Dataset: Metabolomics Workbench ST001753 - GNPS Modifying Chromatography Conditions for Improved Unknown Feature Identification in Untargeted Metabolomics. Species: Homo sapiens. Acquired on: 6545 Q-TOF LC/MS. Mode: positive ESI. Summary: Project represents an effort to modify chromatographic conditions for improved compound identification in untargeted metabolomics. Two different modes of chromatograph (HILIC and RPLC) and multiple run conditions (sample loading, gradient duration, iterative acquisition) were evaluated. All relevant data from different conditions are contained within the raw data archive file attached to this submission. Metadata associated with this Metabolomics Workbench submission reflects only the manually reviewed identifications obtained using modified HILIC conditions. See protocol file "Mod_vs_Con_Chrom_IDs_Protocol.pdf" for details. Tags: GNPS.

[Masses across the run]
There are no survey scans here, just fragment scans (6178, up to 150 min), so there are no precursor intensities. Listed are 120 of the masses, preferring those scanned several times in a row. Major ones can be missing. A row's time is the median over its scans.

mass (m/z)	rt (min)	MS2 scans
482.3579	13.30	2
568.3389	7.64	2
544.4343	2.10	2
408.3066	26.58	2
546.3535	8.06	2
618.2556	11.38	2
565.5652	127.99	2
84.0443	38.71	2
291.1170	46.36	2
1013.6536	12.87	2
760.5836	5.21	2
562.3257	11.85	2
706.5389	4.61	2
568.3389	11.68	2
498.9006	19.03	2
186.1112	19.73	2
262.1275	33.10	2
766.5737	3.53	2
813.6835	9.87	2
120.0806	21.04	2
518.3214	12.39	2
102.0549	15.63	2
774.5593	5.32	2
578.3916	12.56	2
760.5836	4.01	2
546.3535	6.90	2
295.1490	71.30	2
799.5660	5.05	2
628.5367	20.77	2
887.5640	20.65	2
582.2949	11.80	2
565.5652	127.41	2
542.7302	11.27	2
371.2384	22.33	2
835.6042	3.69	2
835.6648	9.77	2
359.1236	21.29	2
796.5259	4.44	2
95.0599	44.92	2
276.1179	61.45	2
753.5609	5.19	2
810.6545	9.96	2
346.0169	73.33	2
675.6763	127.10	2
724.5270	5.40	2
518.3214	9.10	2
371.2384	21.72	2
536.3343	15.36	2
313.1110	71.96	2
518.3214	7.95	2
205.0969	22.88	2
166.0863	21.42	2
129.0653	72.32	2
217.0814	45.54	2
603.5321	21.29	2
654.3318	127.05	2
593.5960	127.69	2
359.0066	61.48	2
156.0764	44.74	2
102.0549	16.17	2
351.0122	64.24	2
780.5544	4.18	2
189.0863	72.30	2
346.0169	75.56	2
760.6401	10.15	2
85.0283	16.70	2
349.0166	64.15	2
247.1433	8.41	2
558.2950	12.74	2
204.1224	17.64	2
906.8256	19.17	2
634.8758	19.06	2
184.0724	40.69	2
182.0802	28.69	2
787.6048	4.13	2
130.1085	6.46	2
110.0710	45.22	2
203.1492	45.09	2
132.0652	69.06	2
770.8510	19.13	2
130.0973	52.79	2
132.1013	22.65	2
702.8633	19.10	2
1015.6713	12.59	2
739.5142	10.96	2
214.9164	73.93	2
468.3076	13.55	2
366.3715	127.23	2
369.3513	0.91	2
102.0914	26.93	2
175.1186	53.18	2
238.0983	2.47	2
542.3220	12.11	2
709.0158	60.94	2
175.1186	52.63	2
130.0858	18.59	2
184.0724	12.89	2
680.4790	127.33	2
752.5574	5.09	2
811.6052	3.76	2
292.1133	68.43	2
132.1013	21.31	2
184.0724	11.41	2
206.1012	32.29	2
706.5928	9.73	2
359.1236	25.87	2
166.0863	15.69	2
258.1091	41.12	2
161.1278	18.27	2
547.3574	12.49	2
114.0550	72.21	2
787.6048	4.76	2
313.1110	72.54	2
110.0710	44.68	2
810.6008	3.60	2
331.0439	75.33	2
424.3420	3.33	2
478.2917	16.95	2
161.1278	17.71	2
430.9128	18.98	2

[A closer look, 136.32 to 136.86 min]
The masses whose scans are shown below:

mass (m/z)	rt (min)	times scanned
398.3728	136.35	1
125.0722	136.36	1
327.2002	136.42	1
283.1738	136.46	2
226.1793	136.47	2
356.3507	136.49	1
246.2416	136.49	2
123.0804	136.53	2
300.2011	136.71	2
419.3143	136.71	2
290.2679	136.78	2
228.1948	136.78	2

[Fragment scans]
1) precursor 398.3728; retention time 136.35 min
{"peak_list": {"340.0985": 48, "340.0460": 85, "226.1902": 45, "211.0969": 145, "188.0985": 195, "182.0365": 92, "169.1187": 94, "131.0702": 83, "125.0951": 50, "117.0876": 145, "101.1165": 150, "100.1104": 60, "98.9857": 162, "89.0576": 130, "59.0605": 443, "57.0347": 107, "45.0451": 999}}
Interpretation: Fragments with one fitting formula: 59.0605 C2H7N2+. Formula candidates: C23H48N3O2+ 0.18. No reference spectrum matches.

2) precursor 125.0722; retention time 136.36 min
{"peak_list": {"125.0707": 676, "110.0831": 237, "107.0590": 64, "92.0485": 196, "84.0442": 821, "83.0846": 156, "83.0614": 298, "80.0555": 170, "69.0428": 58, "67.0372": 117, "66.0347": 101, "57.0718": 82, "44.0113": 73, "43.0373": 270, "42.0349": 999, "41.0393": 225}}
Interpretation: Precursor loses C2H2O to 83.0614. Fragments with one fitting formula: 84.0442 C4H6NO+, 66.0347 C4H4N+, 41.0393 C3H5+. Possible markers: 84.0442 (glutamate or glutamine fragment). No formula scored well. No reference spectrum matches.

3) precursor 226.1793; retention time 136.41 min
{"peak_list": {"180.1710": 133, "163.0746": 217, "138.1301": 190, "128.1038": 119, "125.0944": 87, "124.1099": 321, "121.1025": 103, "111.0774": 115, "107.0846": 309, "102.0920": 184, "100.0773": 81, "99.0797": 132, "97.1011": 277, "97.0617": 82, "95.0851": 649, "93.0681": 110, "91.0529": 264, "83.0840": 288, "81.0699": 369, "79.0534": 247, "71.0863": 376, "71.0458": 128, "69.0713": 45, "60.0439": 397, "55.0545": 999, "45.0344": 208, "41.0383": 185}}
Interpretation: Ion formula C13H24NO2+; adduct and structure open. (p = 0.98).
Peak assignments: 107.0846 C8H11+ (loss of C5H13NO2) | 102.0920 C5H12NO+ (loss of C8H12O) | 99.0797 C6H11O+ (loss of C7H13NO) | 97.1011 C7H13+ (loss of C6H11NO2) | 95.0851 C7H11+ (loss of C6H13NO2) | 81.0699 C6H9+ (loss of C7H15NO2) | 79.0534 C6H7+ (loss of C7H17NO2) | 71.0863 C5H11+ (loss of C8H13NO2) | 60.0439 C2H6NO+ (loss of C11H18O) | 55.0545 C4H7+ (loss of C9H17NO2) | 45.0344 C2H5O+ (loss of C11H19NO) | 41.0383 C3H5+ (loss of C10H19NO2)

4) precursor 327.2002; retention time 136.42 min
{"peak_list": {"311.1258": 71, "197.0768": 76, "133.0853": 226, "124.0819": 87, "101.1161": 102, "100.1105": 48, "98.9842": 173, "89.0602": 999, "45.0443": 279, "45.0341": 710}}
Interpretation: Tentatively heptaethylene glycol, OCCOCCOCCOCCOCCOCCOCCO (C14H30O8, [M+H]+). This spectrum alone may not be enough to confirm it. (p = 0.52).
Peak assignments: 133.0853 C6H13O3+ (loss of C8H18O5) | 89.0602 C4H9O2+ | 45.0341 C2H5O+
Chance of each structure for C14H30O8 [M+H]+: heptaethylene glycol, OCCOCCOCCOCCOCCOCCOCCO, p=0.52 | other, p=0.48

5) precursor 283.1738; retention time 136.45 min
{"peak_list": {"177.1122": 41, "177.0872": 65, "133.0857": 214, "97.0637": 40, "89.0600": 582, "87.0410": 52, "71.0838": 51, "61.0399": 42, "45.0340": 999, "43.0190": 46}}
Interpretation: C12H26O7, seen as [M+H]+; assigned to Hexaethylene glycol, OCCOCCOCCOCCOCCOCCO. (p = 0.95). Class: Organooxygen compounds.
Peak assignments: 177.1122 C8H17O4+ (*CCOCCOCCOCCO) | 133.0857 C6H13O3+ (*CCOCCOCCO) | 97.0637 C6H9O+ | 89.0600 C4H9O2+ (*CCOCCO) | 45.0340 C2H5O+
Chance of each structure for C12H26O7 [M+H]+: Hexaethylene glycol, OCCOCCOCCOCCOCCOCCO, p=0.95 | other, p=0.05

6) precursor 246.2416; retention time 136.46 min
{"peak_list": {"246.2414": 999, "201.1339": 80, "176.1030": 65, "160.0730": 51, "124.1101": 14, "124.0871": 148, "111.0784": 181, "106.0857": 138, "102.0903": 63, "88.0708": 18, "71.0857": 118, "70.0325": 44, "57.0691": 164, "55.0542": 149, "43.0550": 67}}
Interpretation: Tentative composition C14H32NO2+. (p = 0.61).
Peak assignments: 246.2414 C14H32NO2+ precursor | 71.0857 C5H11+ (loss of C9H21NO2) | 57.0691 C4H9+ (loss of C10H23NO2) | 55.0542 C4H7+ | 43.0550 C3H7+

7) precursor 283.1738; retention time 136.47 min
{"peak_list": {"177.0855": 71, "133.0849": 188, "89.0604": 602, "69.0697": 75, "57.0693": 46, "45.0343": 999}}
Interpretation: C12H26O7, seen as [M+H]+; assigned to Hexaethylene glycol, OCCOCCOCCOCCOCCOCCO. (p = 0.95). Class: Organooxygen compounds.
Peak assignments: 133.0849 C6H13O3+ (*CCOCCOCCO) | 89.0604 C4H9O2+ (*CCOCCO) | 69.0697 C5H9+ | 57.0693 C4H9+ | 45.0343 C2H5O+
Chance of each structure for C12H26O7 [M+H]+: Hexaethylene glycol, OCCOCCOCCOCCOCCOCCO, p=0.95 | other, p=0.05

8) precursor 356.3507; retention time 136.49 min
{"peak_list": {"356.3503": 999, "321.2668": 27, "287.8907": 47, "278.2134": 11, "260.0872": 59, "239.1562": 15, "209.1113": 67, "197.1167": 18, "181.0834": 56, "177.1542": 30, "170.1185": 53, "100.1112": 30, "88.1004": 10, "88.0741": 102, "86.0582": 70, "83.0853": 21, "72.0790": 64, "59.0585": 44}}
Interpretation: Fragments with one fitting formula: 100.1112 C6H14N+, 83.0853 C6H11+. No formula scored well. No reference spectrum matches.

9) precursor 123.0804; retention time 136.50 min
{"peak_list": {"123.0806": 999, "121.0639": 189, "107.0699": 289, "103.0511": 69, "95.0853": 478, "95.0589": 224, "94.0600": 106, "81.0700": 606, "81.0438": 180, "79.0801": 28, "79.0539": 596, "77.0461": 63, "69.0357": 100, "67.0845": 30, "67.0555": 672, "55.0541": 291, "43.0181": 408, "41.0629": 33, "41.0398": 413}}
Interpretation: Tentative composition C8H11O+. (p = 0.84).
Peak assignments: 123.0806 C8H11O+ precursor | 95.0853 C7H11+ (loss of CO) | 81.0700 C6H9+ (loss of C2H2O) | 79.0539 C6H7+ (loss of C2H4O) | 55.0541 C4H7+ (loss of C4H4O) | 43.0181 C2H3O+ (loss of C6H8)
Chance of each structure for C8H10O [M+H]+: spiro[bicyclo[2.2.1]hept-2-ene-7,2'-oxirane], C1=CC2CCC1C21CO1, p=0.13 | 1,2,3,5-tetrahydropentalen-2-ol, OC1CC2=CCC=C2C1, p=0.08 | 3-[(1R,2R)-2-ethenylcyclopropyl]prop-2-enal, C=CC1CC1C=CC=O, p=0.07 | other, p=0.72

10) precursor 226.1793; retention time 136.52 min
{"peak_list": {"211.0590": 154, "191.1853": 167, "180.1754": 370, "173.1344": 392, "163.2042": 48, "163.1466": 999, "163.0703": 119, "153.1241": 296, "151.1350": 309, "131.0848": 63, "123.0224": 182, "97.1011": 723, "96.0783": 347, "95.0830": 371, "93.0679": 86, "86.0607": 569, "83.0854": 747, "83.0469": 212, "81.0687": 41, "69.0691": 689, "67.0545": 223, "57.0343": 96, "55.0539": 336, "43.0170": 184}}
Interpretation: Ion formula C13H24NO2+; adduct and structure open. (p = 0.99).
Peak assignments: 180.1754 C12H22N+ (loss of CH2O2) | 131.0848 C10H11+ | 97.1011 C7H13+ (loss of C6H11NO2) | 86.0607 C4H8NO+ (loss of C9H16O) | 83.0854 C6H11+ (loss of C7H13NO2) | 69.0691 C5H9+ (loss of C8H15NO2) | 67.0545 C5H7+ (loss of C8H17NO2) | 57.0343 C3H5O+ (loss of C10H19NO) | 55.0539 C4H7+ (loss of C9H17NO2) | 43.0170 C2H3O+ (loss of C11H21NO)

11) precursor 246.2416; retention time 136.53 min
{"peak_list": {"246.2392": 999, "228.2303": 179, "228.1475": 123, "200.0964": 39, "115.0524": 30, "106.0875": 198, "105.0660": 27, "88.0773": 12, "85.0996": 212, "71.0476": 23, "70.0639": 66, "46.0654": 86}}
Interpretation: Precursor loses H2O to 228.2303. Fragments with one fitting formula: 46.0654 C2H8N+. No formula scored well. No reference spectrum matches.

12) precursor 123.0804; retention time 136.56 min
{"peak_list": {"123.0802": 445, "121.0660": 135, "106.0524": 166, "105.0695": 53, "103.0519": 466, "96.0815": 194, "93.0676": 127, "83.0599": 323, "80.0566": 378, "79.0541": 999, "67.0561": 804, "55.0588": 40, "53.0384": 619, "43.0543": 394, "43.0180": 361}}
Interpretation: C8H11O+; most likely C8H10O as [M+H]+. No structure assigned.

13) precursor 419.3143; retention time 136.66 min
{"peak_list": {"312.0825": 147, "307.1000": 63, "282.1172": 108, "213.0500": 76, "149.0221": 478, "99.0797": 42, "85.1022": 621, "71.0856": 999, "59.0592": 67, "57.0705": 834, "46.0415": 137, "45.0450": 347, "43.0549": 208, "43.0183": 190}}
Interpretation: Fragments with one fitting formula: 71.0856 C5H11+, 57.0705 C4H9+, 43.0549 C3H7+, 43.0183 C2H3O+. No formula scored well. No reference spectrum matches.

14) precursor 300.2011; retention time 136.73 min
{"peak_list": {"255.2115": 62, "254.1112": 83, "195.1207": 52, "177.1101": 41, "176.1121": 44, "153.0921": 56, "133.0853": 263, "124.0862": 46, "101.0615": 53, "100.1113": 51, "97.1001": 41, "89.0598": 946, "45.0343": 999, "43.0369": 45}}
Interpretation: [M+NH4]+ of C12H26O7, probably Hexaethylene glycol, OCCOCCOCCOCCOCCOCCO. (p = 0.89).
Peak assignments: 133.0853 C6H13O3+ (*CCOCCOCCO) | 97.1001 C7H13+ | 89.0598 C4H9O2+ (*CCOCCO) | 45.0343 C2H5O+
Chance of each structure for C12H26O7 [M+NH4]+: Hexaethylene glycol, OCCOCCOCCOCCOCCOCCO, p=0.89 | other, p=0.11

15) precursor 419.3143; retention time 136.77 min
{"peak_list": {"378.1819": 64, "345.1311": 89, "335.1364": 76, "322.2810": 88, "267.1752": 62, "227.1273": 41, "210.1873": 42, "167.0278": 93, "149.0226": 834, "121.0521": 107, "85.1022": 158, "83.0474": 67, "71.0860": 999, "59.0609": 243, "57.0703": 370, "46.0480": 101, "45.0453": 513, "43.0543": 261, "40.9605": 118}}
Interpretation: Tentatively Diisononyl phthalate, CC(C)CCCCCCOC(=O)c1ccccc1C(=O)OCCCCCCC(C)C or a related isomer (C26H42O4, [M+H]+). (p = 0.54). Class: Benzene and substituted derivatives. A better scan would help confirm this.
Peak assignments: 227.1273 C12H19O4+ (loss of C14H24) | 149.0226 C8H5O3+ | 71.0860 C5H11+ | 57.0703 C4H9+ | 43.0543 C3H7+

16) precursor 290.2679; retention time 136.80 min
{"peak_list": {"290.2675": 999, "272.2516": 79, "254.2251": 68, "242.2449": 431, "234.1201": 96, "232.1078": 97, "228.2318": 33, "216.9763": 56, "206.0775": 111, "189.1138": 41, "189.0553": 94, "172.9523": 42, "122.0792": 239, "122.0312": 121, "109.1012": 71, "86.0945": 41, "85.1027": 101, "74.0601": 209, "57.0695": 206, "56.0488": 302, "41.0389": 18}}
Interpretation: Tentative composition C16H36NO3+.

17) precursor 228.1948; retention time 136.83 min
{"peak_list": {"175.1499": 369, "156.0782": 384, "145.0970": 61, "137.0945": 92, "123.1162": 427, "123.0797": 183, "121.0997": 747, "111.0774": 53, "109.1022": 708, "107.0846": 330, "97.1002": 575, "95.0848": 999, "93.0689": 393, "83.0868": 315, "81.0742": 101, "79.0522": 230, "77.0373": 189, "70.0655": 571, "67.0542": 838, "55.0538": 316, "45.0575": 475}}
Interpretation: C13H26NO2+; most likely C13H25NO2 as [M+H]+. No structure assigned. (p = 0.78).
Peak assignments: 123.1162 C9H15+ (loss of C4H11NO2) | 123.0797 C8H11O+ | 107.0846 C8H11+ | 97.1002 C7H13+ (loss of C6H13NO2) | 95.0848 C7H11+ (loss of C6H15NO2) | 93.0689 C7H9+ | 70.0655 C4H8N+ (loss of C9H18O2) | 67.0542 C5H7+ (loss of C8H19NO2) | 55.0538 C4H7+ (loss of C9H19NO2)

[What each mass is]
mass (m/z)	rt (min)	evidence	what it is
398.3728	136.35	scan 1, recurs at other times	unlabelled (perhaps background, or a peak's tail)
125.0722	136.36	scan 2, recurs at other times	unlabelled (perhaps background, or a peak's tail)
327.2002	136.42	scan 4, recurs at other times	tentatively heptaethylene glycol, C14H30O8 [M+H]+, usually a lab contaminant (perhaps background, or a peak's tail)
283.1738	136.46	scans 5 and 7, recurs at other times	Hexaethylene glycol, C12H26O7 [M+H]+, usually a lab contaminant (perhaps background, or a peak's tail)
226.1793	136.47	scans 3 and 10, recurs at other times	C13H24NO2+ (perhaps background, or a peak's tail)
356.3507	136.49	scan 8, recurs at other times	unlabelled (perhaps background, or a peak's tail)
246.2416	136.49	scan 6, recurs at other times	tentatively C14H32NO2+ (perhaps background, or a peak's tail)
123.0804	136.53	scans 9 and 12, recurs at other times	probably C8H10O [M+H]+ (perhaps background, or a peak's tail)
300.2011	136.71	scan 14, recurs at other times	likely Hexaethylene glycol, C12H26O7 [M+NH4]+, usually a lab contaminant (perhaps background, or a peak's tail)
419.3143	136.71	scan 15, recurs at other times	tentatively Diisononyl phthalate or an isomer, C26H42O4 [M+H]+, usually a lab contaminant (perhaps background, or a peak's tail)
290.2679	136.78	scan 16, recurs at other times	tentatively C16H36NO3+ (perhaps background, or a peak's tail)
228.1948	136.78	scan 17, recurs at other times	probably C13H25NO2 [M+H]+ (perhaps background, or a peak's tail)